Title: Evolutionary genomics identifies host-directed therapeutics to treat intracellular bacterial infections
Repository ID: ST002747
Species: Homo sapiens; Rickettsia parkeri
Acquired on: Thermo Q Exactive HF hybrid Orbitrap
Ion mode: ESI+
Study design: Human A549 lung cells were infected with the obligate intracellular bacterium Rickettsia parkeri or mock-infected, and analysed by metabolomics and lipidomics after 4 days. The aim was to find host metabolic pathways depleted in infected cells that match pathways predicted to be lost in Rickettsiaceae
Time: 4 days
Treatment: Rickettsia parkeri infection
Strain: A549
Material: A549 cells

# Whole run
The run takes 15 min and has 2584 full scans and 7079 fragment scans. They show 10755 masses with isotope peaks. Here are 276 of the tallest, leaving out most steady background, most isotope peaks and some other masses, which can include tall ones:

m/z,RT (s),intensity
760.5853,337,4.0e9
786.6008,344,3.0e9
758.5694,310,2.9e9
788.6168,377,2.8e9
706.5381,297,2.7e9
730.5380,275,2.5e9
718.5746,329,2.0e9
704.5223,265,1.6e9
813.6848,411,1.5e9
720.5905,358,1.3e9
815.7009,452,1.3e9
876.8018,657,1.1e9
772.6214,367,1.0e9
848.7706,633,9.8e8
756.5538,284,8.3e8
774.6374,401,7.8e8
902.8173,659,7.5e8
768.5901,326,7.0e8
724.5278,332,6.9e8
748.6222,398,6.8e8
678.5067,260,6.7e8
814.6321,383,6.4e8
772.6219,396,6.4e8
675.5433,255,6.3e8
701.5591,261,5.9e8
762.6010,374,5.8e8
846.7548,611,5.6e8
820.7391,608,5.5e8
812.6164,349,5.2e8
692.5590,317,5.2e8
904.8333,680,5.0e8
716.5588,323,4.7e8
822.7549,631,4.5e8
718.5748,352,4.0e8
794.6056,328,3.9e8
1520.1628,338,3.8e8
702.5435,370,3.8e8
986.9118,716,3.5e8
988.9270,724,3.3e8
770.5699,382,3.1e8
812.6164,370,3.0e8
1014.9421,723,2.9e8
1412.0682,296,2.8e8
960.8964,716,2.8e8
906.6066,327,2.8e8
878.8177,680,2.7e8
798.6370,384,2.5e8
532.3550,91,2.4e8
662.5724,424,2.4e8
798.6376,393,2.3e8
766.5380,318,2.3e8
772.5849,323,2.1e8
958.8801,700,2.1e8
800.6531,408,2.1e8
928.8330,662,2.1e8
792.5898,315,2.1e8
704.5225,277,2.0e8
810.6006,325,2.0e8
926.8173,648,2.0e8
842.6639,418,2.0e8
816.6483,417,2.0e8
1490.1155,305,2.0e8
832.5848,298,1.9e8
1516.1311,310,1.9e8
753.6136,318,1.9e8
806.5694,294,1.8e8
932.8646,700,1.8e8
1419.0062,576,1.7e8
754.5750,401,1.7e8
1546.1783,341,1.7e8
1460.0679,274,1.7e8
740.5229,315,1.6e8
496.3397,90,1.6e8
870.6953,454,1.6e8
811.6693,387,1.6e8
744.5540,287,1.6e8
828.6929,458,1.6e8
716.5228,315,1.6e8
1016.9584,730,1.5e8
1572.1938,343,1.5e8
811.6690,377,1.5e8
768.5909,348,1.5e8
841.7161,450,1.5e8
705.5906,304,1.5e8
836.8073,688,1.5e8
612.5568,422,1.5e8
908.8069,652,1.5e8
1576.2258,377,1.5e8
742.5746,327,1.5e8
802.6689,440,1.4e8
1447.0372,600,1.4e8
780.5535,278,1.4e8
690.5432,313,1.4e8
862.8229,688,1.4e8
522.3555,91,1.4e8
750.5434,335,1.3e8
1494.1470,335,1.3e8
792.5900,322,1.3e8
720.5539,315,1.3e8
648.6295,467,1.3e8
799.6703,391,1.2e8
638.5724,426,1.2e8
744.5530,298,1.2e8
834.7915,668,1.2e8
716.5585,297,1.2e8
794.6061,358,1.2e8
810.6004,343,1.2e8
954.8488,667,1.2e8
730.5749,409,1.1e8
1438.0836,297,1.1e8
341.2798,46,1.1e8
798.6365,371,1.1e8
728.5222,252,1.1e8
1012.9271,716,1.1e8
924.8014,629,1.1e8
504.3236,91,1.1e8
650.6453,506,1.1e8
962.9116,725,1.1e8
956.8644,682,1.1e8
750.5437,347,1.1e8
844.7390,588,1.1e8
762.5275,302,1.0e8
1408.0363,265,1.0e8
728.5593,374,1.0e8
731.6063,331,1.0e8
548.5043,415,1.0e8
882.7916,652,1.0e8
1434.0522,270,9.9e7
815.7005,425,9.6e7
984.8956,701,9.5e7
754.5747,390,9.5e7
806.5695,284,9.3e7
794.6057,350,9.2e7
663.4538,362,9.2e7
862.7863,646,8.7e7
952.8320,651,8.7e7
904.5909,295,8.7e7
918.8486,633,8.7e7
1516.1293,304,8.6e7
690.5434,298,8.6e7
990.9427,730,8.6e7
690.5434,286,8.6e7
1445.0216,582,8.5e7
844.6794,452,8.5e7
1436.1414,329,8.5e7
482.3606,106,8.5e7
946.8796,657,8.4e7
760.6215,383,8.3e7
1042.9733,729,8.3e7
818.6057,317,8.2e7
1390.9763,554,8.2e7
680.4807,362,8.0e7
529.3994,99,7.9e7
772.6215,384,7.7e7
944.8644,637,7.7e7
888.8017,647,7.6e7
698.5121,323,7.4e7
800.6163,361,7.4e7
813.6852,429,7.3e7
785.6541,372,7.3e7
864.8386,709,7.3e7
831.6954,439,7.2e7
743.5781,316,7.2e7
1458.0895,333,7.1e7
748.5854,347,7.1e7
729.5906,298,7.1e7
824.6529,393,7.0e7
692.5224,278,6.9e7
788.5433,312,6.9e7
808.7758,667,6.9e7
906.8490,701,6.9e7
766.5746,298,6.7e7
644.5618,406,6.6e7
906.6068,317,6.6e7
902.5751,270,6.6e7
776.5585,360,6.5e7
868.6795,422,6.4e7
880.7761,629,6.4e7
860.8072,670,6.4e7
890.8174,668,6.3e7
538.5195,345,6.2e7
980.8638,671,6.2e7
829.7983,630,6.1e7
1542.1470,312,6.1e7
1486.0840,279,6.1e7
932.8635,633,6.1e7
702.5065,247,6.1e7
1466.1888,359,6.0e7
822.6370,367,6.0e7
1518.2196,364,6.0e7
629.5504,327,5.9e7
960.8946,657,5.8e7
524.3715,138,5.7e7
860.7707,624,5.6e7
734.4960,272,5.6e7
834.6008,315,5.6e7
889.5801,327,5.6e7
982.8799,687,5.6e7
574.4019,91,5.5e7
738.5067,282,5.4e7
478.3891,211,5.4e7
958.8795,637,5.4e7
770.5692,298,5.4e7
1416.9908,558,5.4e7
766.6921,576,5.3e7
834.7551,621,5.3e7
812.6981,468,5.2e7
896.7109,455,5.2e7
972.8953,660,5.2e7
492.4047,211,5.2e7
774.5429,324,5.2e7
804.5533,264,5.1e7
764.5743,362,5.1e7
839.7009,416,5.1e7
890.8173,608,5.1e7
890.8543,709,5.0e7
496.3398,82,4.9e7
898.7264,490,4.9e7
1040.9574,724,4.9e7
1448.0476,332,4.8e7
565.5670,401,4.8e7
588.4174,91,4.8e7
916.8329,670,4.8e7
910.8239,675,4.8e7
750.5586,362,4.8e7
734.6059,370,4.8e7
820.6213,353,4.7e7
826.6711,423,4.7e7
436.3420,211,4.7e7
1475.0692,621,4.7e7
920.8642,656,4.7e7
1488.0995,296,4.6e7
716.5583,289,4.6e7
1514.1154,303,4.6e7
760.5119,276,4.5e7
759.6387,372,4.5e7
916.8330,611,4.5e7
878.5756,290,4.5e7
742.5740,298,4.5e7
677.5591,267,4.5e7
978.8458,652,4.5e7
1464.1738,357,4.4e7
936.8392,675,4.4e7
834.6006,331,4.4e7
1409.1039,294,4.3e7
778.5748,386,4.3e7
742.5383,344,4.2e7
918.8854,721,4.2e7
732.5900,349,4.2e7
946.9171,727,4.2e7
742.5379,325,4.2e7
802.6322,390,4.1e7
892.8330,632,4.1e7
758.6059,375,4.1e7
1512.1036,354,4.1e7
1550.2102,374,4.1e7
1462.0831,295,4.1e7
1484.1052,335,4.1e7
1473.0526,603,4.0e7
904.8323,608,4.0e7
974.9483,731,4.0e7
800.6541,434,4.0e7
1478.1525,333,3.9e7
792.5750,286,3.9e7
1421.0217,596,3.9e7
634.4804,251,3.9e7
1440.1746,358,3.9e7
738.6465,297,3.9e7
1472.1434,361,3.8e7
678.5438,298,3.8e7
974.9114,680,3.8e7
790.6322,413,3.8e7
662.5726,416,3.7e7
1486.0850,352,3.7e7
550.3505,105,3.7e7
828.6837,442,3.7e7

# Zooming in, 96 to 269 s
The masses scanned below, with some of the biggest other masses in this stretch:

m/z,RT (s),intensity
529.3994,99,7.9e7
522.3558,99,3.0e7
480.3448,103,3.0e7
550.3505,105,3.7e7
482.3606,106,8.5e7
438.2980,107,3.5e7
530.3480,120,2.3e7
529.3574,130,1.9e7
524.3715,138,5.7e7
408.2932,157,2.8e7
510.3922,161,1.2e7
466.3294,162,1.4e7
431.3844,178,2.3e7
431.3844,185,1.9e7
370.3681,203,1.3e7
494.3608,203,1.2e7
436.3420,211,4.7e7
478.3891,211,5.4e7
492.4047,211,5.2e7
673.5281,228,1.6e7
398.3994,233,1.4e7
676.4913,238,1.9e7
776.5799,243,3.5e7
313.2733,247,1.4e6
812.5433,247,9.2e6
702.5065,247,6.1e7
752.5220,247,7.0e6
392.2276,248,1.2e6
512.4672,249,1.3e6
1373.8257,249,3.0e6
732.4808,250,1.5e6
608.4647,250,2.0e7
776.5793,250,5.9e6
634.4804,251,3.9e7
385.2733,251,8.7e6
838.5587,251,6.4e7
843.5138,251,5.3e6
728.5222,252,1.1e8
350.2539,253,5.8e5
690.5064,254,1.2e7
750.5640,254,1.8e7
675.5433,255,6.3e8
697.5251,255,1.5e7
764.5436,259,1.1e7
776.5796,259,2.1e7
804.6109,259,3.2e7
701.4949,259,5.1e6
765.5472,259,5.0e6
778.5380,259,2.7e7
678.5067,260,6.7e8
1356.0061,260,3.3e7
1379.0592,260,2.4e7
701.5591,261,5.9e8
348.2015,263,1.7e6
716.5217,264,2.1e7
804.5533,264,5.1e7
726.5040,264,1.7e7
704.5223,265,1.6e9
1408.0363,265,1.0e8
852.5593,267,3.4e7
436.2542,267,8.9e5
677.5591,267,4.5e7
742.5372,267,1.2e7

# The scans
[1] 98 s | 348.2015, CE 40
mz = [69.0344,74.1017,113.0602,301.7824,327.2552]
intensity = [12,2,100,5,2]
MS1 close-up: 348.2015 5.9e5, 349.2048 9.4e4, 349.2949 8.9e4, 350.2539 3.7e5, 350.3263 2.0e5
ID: Tentatively Tetraethylene glycol dimethacrylate, C=C(C)C(=O)OCCOCCOCCOCCOC(=O)C(=C)C or a related isomer (C16H26O7, [M+NH4]+). Confidence 0.51. Class: Carboxylic acids and derivatives.
Possible structures for C16H26O7 [M+NH4]+ (probability):
Tetraethylene glycol dimethacrylate, C=C(C)C(=O)OCCOCCOCCOCCOC(=O)C(=C)C, p=0.33
C=C(C)C(=O)OCCOCC(OCC)OCCOC(=O)C(=C)C, p=0.04
none of these, p=0.63
Peak assignments:
m/z 69.0344 C4H5O+
m/z 113.0602 C6H9O2+

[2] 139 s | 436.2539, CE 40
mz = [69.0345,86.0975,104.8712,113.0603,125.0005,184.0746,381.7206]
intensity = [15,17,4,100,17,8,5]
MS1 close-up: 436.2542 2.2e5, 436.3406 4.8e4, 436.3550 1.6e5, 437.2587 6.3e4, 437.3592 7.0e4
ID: [M+NH4]+ of C20H34O9; best candidate, uncertain: C=C(C)C(=O)OCCOCCOCCOCCOCCOCCOC(=O)C(=C)C. Confidence 0.56. Class: Carboxylic acids and derivatives. This scan alone may not settle the call. The spectrum may be mixed.
Possible structures for C20H34O9 [M+NH4]+ (probability):
C=C(C)C(=O)OCCOCCOCCOCCOCCOCCOC(=O)C(=C)C, p=0.56
none of these, p=0.44
Peak assignments:
m/z 69.0345 C4H5O+
m/z 113.0603 C6H9O2+

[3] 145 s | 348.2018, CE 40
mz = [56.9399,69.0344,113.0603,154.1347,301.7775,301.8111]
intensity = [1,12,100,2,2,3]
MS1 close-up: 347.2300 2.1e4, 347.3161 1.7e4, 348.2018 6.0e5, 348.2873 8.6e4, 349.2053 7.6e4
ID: Tentatively Tetraethylene glycol dimethacrylate, C=C(C)C(=O)OCCOCCOCCOCCOC(=O)C(=C)C or a related isomer (C16H26O7, [M+NH4]+). Confidence 0.51. Class: Carboxylic acids and derivatives.
Possible structures for C16H26O7 [M+NH4]+ (probability):
Tetraethylene glycol dimethacrylate, C=C(C)C(=O)OCCOCCOCCOCCOC(=O)C(=C)C, p=0.33
C=C(C)C(=O)OCCOCC(OCC)OCCOC(=O)C(=C)C, p=0.04
none of these, p=0.63
Peak assignments:
m/z 69.0344 C4H5O+
m/z 113.0603 C6H9O2+

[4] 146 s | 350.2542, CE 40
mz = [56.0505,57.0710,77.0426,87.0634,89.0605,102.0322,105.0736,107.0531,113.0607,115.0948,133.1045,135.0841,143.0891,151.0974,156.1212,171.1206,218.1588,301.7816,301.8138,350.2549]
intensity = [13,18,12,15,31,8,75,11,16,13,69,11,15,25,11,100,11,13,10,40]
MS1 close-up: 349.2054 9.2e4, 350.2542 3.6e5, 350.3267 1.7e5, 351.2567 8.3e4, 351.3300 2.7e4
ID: Fragments with one fitting formula: 151.0974 C6H15O4+, 113.0607 C6H9O2+, 89.0605 C4H9O2+. Commonly read as 89.0605 (polyethylene glycol unit), though other structures fit.

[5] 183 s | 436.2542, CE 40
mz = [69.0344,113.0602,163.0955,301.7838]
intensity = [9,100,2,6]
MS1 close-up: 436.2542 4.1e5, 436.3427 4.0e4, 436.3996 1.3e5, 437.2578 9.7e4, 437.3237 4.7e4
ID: C20H38NO9+; most likely C20H34O9 as [M+NH4]+. No structure assigned. Confidence 0.87. Class: Carboxylic acids and derivatives.
Possible structures for C20H34O9 [M+NH4]+ (probability):
C=C(C)C(=O)OCCOCCOCCOCCOCCOCCOC(=O)C(=C)C, p=0.57
none of these, p=0.43
Peak assignments:
m/z 69.0344 C4H5O+
m/z 113.0602 C6H9O2+

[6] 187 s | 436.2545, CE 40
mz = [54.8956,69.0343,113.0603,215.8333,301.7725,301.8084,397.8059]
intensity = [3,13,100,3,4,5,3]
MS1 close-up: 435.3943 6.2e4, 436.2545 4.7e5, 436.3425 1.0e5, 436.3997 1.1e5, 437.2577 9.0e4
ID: [M+NH4]+ of C20H34O9; best candidate, uncertain: C=C(C)C(=O)OCCOCCOCCOCCOCCOCCOC(=O)C(=C)C. Confidence 0.68. Class: Carboxylic acids and derivatives.
Possible structures for C20H34O9 [M+NH4]+ (probability):
C=C(C)C(=O)OCCOCCOCCOCCOCCOCCOC(=O)C(=C)C, p=0.68
none of these, p=0.32
Peak assignments:
m/z 69.0343 C4H5O+
m/z 113.0603 C6H9O2+

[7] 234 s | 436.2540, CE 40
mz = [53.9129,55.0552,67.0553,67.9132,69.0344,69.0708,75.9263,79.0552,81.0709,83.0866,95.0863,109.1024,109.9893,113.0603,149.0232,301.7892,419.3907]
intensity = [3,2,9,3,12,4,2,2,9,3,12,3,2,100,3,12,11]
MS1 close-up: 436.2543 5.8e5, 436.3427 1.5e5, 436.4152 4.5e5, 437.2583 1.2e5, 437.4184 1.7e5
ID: C20H38NO9+; most likely C20H34O9 as [M+NH4]+. No structure assigned. Confidence 0.83. Class: Carboxylic acids and derivatives. The spectrum may be mixed.
Possible structures for C20H34O9 [M+NH4]+ (probability):
C=C(C)C(=O)OCCOCCOCCOCCOCCOCCOC(=O)C(=C)C, p=0.54
none of these, p=0.46
Peak assignments:
m/z 67.0553 C5H7+
m/z 69.0344 C4H5O+
m/z 81.0709 C6H9+
m/z 95.0863 C7H11+
m/z 113.0603 C6H9O2+

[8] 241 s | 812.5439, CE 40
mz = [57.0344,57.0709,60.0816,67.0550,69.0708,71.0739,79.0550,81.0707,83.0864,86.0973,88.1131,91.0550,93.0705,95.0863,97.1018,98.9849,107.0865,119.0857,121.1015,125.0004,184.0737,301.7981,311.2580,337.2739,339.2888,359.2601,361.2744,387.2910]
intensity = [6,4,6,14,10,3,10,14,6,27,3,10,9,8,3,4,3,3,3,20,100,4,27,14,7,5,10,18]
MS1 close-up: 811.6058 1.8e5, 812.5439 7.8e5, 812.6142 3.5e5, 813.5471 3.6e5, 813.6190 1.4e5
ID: C44H79NO10P+; most likely C44H78NO10P as [M+H]+. No structure assigned. Confidence 0.78. Class: Glycerophospholipids.
Peak assignments:
m/z 57.0344 C3H5O+
m/z 60.0816 C3H10N+
m/z 67.0550 C5H7+
m/z 69.0708 C5H9+
m/z 79.0550 C6H7+
m/z 81.0707 C6H9+
m/z 83.0864 C6H11+
m/z 86.0973 C5H12N+
m/z 91.0550 C7H7+
m/z 93.0705 C7H9+
m/z 95.0863 C7H11+
m/z 98.9849 H4O4P+
m/z 125.0004 C2H6O4P+
m/z 184.0737 C5H15NO4P+
m/z 359.2601 C23H35O3+
m/z 387.2910 C25H39O3+

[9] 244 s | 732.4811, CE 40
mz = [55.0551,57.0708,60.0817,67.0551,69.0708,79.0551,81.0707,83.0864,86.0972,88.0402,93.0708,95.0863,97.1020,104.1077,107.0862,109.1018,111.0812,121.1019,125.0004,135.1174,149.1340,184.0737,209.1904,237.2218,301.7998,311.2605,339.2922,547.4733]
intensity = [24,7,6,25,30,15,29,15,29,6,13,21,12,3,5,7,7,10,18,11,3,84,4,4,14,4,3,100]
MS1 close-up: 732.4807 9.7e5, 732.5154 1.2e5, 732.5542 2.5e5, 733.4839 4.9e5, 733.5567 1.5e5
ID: PS 32:2, C38H70NO10P, [M+H]+; phosphatidylserine by its class-specific fragments.
Peak assignments:
m/z 55.0551 C4H7+
m/z 57.0708 C4H9+
m/z 67.0551 C5H7+
m/z 69.0708 C5H9+
m/z 79.0551 C6H7+
m/z 81.0707 C6H9+
m/z 83.0864 C6H11+
m/z 88.0402 C3H6NO2+
m/z 93.0708 C7H9+
m/z 95.0863 C7H11+
m/z 97.1020 C7H13+
m/z 107.0862 C8H11+
m/z 109.1018 C8H13+
m/z 111.0812 C7H11O+
m/z 121.1019 C9H13+
m/z 135.1174 C10H15+

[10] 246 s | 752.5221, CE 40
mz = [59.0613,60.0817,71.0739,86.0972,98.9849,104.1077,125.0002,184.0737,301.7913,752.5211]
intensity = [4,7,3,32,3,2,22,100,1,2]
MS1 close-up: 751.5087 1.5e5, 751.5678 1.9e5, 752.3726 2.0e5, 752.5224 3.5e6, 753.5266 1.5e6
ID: Fragments are those of a phosphatidylcholine. Mass fits PC 34:5, C42H74NO8P, as [M+H]+.
Peak assignments:
m/z 60.0817 C3H10N+
m/z 86.0972 C5H12N+
m/z 125.0002 C2H6O4P+
m/z 184.0737 C5H15NO4P+
m/z 752.5211 C42H75NO8P+ precursor

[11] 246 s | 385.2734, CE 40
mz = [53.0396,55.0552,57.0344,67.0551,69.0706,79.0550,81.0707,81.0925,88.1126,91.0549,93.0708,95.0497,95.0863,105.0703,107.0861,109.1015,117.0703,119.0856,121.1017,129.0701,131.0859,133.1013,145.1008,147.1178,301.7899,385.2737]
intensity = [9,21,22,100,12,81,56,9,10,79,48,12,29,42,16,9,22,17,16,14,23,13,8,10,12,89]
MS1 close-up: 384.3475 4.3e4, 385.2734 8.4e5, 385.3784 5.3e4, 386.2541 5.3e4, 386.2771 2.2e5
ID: Fragments with one fitting formula: 147.1178 C11H15+, 131.0859 C10H11+, 121.1017 C9H13+, 117.0703 C9H9+, 109.1015 C8H13+, 107.0861 C8H11+, 105.0703 C8H9+, 95.0863 C7H11+, 95.0497 C6H7O+, 93.0708 C7H9+, 91.0549 C7H7+, 88.1126 C5H14N+, 81.0707 C6H9+, 79.0550 C6H7+, 69.0706 C5H9+, 67.0551 C5H7+, 57.0344 C3H5O+. Commonly read as 91.0549 (benzyl or tropylium), though other structures fit. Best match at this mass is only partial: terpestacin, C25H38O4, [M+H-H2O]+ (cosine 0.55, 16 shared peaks).

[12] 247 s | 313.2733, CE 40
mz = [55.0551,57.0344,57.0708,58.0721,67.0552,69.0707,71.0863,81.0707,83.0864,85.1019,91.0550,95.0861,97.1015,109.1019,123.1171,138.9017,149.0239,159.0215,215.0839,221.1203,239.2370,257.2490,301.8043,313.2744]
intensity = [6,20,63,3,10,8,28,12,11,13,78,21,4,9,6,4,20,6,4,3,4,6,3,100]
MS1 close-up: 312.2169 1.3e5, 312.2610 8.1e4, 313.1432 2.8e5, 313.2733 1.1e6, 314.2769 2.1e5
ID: Composition C19H37O3+; not identified further. Confidence 1.00. Class: Glycerolipids. Possibly formed in the source.
Peak assignments:
m/z 55.0551 C4H7+
m/z 57.0344 C3H5O+
m/z 57.0708 C4H9+
m/z 67.0552 C5H7+
m/z 69.0707 C5H9+
m/z 71.0863 C5H11+
m/z 81.0707 C6H9+
m/z 83.0864 C6H11+
m/z 85.1019 C6H13+
m/z 91.0550 C7H7+
m/z 95.0861 C7H11+
m/z 97.1015 C7H13+
m/z 109.1019 C8H13+
m/z 123.1171 C9H15+
m/z 257.2490 C16H33O2+ (C3H4O lost)
m/z 313.2744 C19H37O3+ precursor

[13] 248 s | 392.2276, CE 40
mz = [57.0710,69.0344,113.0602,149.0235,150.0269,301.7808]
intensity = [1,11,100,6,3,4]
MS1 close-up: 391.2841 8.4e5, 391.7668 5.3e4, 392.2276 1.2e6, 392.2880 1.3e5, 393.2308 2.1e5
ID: [M+NH4]+ of C18H30O8; best candidate, uncertain: C=C(C)C(=O)OCCOCCOCCOCCOCCOC(=O)C(=C)C. Confidence 0.68.
Possible structures for C18H30O8 [M+NH4]+ (probability):
C=C(C)C(=O)OCCOCCOCCOCCOCCOC(=O)C(=C)C, p=0.68
none of these, p=0.32
Peak assignments:
m/z 69.0344 C4H5O+
m/z 113.0602 C6H9O2+
m/z 149.0235 C8H5O3+

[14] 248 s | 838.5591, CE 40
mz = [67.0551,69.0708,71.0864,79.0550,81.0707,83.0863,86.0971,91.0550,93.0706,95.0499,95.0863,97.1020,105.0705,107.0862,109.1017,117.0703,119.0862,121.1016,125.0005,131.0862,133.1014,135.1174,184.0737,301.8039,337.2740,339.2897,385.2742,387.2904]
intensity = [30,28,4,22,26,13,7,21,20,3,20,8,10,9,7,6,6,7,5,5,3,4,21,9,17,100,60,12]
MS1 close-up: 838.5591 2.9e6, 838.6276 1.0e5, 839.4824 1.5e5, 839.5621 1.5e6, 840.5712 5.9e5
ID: Composition C46H81NO10P+; not identified further. Confidence 0.98. Class: Glycerophospholipids.
Peak assignments:
m/z 67.0551 C5H7+
m/z 69.0708 C5H9+
m/z 79.0550 C6H7+
m/z 81.0707 C6H9+
m/z 83.0863 C6H11+
m/z 86.0971 C5H12N+
m/z 91.0550 C7H7+
m/z 93.0706 C7H9+
m/z 95.0863 C7H11+
m/z 97.1020 C7H13+
m/z 105.0705 C8H9+
m/z 107.0862 C8H11+
m/z 109.1017 C8H13+
m/z 117.0703 C9H9+
m/z 119.0862 C9H11+
m/z 121.1016 C9H13+
m/z 125.0005 C2H6O4P+
m/z 131.0862 C10H11+
m/z 184.0737 C5H15NO4P+
m/z 385.2742 C18H42O6P+

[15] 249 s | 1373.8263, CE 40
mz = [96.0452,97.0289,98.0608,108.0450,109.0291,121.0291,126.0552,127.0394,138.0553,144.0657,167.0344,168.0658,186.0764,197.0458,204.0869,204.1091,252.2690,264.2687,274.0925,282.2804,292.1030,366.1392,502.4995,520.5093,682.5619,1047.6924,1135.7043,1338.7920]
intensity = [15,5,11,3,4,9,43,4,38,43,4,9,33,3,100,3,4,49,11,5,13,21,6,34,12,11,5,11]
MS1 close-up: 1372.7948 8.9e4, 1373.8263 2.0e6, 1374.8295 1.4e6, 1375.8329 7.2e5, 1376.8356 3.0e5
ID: C65H121N4O26+; most likely C65H117N3O26 as [M+NH4]+. No structure assigned. Confidence 0.96. Class: Sphingolipids.
Possible structures for C65H117N3O26 [M+NH4]+ (probability):
GM2 d18:1/16:0, CCCCCCCCCCCCCC=CC(O)C(COC1OC(CO)C(OC2OC(CO)C(OC3OC(CO)C(O)C(O)C3NC(C)=O)C(OC3(C(=O)O)CC(O)C(NC(C)=O)C(C(O)C(O)CO)O3)C2O)C(O)C1O)NC(=O)CCCCCCCCCCCCCCC, p=0.44
GM2 d20:1/14:0, CCCCCCCCCCCCCCCC=CC(O)C(COC1OC(CO)C(OC2OC(CO)C(OC3OC(CO)C(O)C(O)C3NC(C)=O)C(OC3(C(=O)O)CC(O)C(NC(C)=O)C(C(O)C(O)CO)O3)C2O)C(O)C1O)NC(=O)CCCCCCCCCCCCC, p=0.06
none of these, p=0.50
Peak assignments:
m/z 96.0452 C5H6NO+
m/z 97.0289 C5H5O2+
m/z 98.0608 C5H8NO+
m/z 109.0291 C6H5O2+
m/z 121.0291 C7H5O2+
m/z 126.0552 C6H8NO2+
m/z 138.0553 C7H8NO2+
m/z 144.0657 C6H10NO3+
m/z 167.0344 C8H7O4+
m/z 168.0658 C8H10NO3+
m/z 186.0764 C8H12NO4+
m/z 274.0925 C9H14N4O6+•
m/z 282.2804 C18H36NO+
m/z 292.1030 C9H16N4O7+•
m/z 366.1392 C24H18N2O2+•
m/z 1047.6924 C55H99O18+

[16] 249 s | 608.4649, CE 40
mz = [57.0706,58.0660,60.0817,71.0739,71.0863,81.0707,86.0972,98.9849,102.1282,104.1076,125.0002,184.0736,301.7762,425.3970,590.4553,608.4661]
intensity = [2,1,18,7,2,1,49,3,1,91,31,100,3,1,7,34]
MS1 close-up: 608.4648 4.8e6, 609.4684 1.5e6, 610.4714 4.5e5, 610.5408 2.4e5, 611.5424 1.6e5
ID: lysophosphatidylcholine; LPC 24:0; C32H66NO7P; [M+H]+.
Peak assignments:
m/z 60.0817 C3H10N+
m/z 86.0972 C5H12N+
m/z 104.1076 C5H14NO+
m/z 125.0002 C2H6O4P+
m/z 184.0736 C5H15NO4P+
m/z 608.4661 C32H67NO7P+ precursor

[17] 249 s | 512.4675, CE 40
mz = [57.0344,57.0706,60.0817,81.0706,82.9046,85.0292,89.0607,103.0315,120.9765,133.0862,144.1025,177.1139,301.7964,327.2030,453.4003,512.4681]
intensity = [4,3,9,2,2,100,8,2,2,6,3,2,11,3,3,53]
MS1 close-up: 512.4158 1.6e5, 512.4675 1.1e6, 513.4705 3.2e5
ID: Composition C31H62NO4+; not identified further. Confidence 0.99. Class: Fatty Acyls.
Peak assignments:
m/z 60.0817 C3H10N+
m/z 85.0292 C4H5O2+
m/z 512.4681 C31H62NO4+ precursor

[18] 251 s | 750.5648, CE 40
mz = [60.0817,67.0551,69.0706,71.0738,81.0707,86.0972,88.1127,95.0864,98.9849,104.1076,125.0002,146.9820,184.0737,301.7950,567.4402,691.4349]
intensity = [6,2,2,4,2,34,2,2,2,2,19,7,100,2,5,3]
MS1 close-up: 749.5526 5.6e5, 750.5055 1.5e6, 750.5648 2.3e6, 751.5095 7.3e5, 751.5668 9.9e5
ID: Composition C40H81NO9P+; not identified further. Confidence 1.00. Class: Glycerophospholipids.
Peak assignments:
m/z 60.0817 C3H10N+
m/z 86.0972 C5H12N+
m/z 125.0002 C2H6O4P+
m/z 184.0737 C5H15NO4P+
m/z 567.4402 C30H64O7P+

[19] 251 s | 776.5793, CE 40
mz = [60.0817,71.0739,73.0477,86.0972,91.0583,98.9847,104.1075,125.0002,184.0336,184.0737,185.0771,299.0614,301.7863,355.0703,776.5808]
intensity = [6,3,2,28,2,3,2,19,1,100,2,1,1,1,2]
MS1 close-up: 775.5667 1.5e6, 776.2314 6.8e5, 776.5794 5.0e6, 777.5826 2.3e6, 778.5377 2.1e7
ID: C42H83NO9P+; most likely C42H82NO9P as [M+H]+. No structure assigned. Confidence 0.85. Class: Glycerophospholipids.
Peak assignments:
m/z 60.0817 C3H10N+
m/z 86.0972 C5H12N+
m/z 125.0002 C2H6O4P+
m/z 184.0737 C5H15NO4P+
m/z 776.5808 C42H83NO9P+ precursor

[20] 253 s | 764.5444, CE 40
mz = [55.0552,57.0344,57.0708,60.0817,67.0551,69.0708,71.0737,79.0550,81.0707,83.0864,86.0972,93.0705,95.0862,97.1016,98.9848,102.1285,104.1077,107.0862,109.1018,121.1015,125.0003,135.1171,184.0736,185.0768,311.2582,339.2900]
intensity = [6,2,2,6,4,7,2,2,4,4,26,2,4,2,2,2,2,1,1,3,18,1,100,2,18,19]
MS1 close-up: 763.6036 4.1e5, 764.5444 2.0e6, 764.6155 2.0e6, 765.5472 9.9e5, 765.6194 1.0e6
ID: Tentative composition C40H79NO10P+. Confidence 0.59. Class: Glycerophospholipids.
Peak assignments:
m/z 55.0552 C4H7+
m/z 60.0817 C3H10N+
m/z 67.0551 C5H7+
m/z 69.0708 C5H9+
m/z 83.0864 C6H11+
m/z 86.0972 C5H12N+
m/z 95.0862 C7H11+
m/z 125.0003 C2H6O4P+
m/z 184.0736 C5H15NO4P+

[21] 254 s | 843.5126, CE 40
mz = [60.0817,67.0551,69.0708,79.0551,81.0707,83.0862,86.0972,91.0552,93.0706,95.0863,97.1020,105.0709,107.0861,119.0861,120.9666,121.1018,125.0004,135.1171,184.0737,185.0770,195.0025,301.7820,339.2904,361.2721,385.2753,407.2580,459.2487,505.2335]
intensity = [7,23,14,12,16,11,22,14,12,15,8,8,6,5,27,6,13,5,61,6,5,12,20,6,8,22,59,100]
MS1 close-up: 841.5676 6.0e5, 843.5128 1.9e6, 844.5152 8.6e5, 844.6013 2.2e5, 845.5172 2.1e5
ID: Fragments with one fitting formula: 121.1018 C9H13+, 119.0861 C9H11+, 107.0861 C8H11+, 105.0709 C8H9+, 97.1020 C7H13+, 95.0863 C7H11+, 93.0706 C7H9+, 91.0552 C7H7+, 86.0972 C5H12N+, 83.0862 C6H11+, 81.0707 C6H9+, 79.0551 C6H7+, 69.0708 C5H9+, 67.0551 C5H7+.

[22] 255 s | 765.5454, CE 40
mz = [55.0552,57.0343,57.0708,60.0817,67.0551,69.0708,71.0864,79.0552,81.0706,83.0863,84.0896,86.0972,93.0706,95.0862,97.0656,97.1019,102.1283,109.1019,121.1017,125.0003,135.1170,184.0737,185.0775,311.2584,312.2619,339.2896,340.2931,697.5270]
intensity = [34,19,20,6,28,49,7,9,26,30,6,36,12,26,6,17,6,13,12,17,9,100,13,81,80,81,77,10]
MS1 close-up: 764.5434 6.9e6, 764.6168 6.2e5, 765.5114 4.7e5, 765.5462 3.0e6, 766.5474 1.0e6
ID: Tentative composition C40H79NO10P+. Confidence 0.82. Class: Glycerophospholipids. The selected precursor is its M+1 isotope peak.

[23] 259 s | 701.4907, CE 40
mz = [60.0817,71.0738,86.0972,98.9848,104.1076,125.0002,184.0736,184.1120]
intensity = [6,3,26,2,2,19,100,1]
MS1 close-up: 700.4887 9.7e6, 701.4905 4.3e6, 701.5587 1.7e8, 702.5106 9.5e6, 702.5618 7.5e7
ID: Composition C36H72NNaO8P+; not identified further. Confidence 0.94. Class: Glycerophospholipids. The selected precursor is its M+1 isotope peak. The spectrum may be mixed.

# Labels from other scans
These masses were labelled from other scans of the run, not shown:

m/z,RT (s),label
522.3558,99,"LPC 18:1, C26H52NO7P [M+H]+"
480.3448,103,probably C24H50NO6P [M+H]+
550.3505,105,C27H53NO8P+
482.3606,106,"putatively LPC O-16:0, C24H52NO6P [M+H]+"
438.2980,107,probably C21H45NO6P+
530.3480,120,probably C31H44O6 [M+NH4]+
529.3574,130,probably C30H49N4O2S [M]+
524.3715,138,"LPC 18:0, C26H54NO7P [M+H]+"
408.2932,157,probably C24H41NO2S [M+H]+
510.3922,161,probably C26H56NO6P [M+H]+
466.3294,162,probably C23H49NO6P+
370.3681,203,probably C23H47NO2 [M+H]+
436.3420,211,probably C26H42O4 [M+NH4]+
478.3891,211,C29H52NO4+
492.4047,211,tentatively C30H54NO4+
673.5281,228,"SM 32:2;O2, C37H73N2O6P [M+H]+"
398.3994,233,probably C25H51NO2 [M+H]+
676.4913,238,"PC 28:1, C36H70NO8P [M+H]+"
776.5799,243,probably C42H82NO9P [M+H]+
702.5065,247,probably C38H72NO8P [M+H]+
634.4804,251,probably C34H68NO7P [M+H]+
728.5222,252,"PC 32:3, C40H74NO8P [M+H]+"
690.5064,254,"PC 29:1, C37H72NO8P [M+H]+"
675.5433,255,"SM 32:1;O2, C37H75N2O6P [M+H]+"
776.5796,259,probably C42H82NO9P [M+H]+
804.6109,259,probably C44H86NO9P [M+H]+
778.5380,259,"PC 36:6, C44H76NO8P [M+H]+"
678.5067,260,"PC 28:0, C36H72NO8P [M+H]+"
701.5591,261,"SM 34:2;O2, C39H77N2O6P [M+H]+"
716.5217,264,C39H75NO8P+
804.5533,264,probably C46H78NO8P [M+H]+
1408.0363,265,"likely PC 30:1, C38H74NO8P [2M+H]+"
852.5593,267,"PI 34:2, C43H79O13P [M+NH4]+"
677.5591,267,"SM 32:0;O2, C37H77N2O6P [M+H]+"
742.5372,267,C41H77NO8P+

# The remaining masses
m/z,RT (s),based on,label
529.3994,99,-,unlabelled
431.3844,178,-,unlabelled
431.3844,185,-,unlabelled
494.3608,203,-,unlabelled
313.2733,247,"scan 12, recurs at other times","C19H37O3+ (perhaps background, or a peak's tail)"
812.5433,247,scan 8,probably C44H78NO10P [M+H]+
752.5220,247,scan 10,"PC 34:5, C42H74NO8P [M+H]+"
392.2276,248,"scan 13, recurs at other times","tentatively C=C(C)C(=O)OCCOCCOCCOCCOCCOC(=O)C(=C)C, C18H30O8 [M+NH4]+, usually a lab contaminant (perhaps background, or a peak's tail)"
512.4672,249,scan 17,C31H62NO4+
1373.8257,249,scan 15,probably C65H117N3O26 [M+NH4]+
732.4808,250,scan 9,"PS 32:2, C38H70NO10P [M+H]+"
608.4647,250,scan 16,"LPC 24:0, C32H66NO7P [M+H]+"
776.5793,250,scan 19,probably C42H82NO9P [M+H]+
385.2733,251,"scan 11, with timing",probably an in-source fragment of the molecule that gives 838.5587 (C46H81NO10P+)
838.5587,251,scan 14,C46H81NO10P+
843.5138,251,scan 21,unlabelled
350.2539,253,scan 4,unlabelled
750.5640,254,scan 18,C40H81NO9P+
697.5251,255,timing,probably [M+Na]+ of the molecule that gives 675.5433 (SM 32:1;O2)
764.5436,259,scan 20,tentatively C40H79NO10P+
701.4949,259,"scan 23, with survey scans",probably an isotope peak of 700.4894
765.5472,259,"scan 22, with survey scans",probably an isotope peak of 764.5436
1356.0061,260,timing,probably [2M+H]+ of the molecule that gives 678.5067 (PC 28:0)
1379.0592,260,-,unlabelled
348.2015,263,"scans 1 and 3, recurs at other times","tentatively Tetraethylene glycol dimethacrylate or an isomer, C16H26O7 [M+NH4]+, usually a lab contaminant (perhaps background, or a peak's tail)"
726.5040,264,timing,probably [M+Na]+ of the molecule that gives 1408.0363 (likely PC 30:1)
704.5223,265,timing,probably [M+H]+ of the molecule that gives 1408.0363 (likely PC 30:1)
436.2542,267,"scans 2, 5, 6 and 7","tentatively C=C(C)C(=O)OCCOCCOCCOCCOCCOCCOC(=O)C(=C)C, C20H34O9 [M+NH4]+ (the spectrum may be mixed), usually a lab contaminant"

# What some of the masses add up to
- At 255 s, 2 masses probably come from one molecule, SM 32:1;O2 (C37H75N2O6P): 675.5433 [M+H]+ and 697.5251 [M+Na]+.
- At 260 s, 2 masses probably come from one molecule, PC 28:0 (C36H72NO8P): 678.5067 [M+H]+ and 1356.0061 [2M+H]+.
- At 265 s, 3 masses probably come from one molecule, likely PC 30:1 (C38H74NO8P): 1408.0363 [2M+H]+, 704.5223 [M+H]+ and 726.5040 [M+Na]+.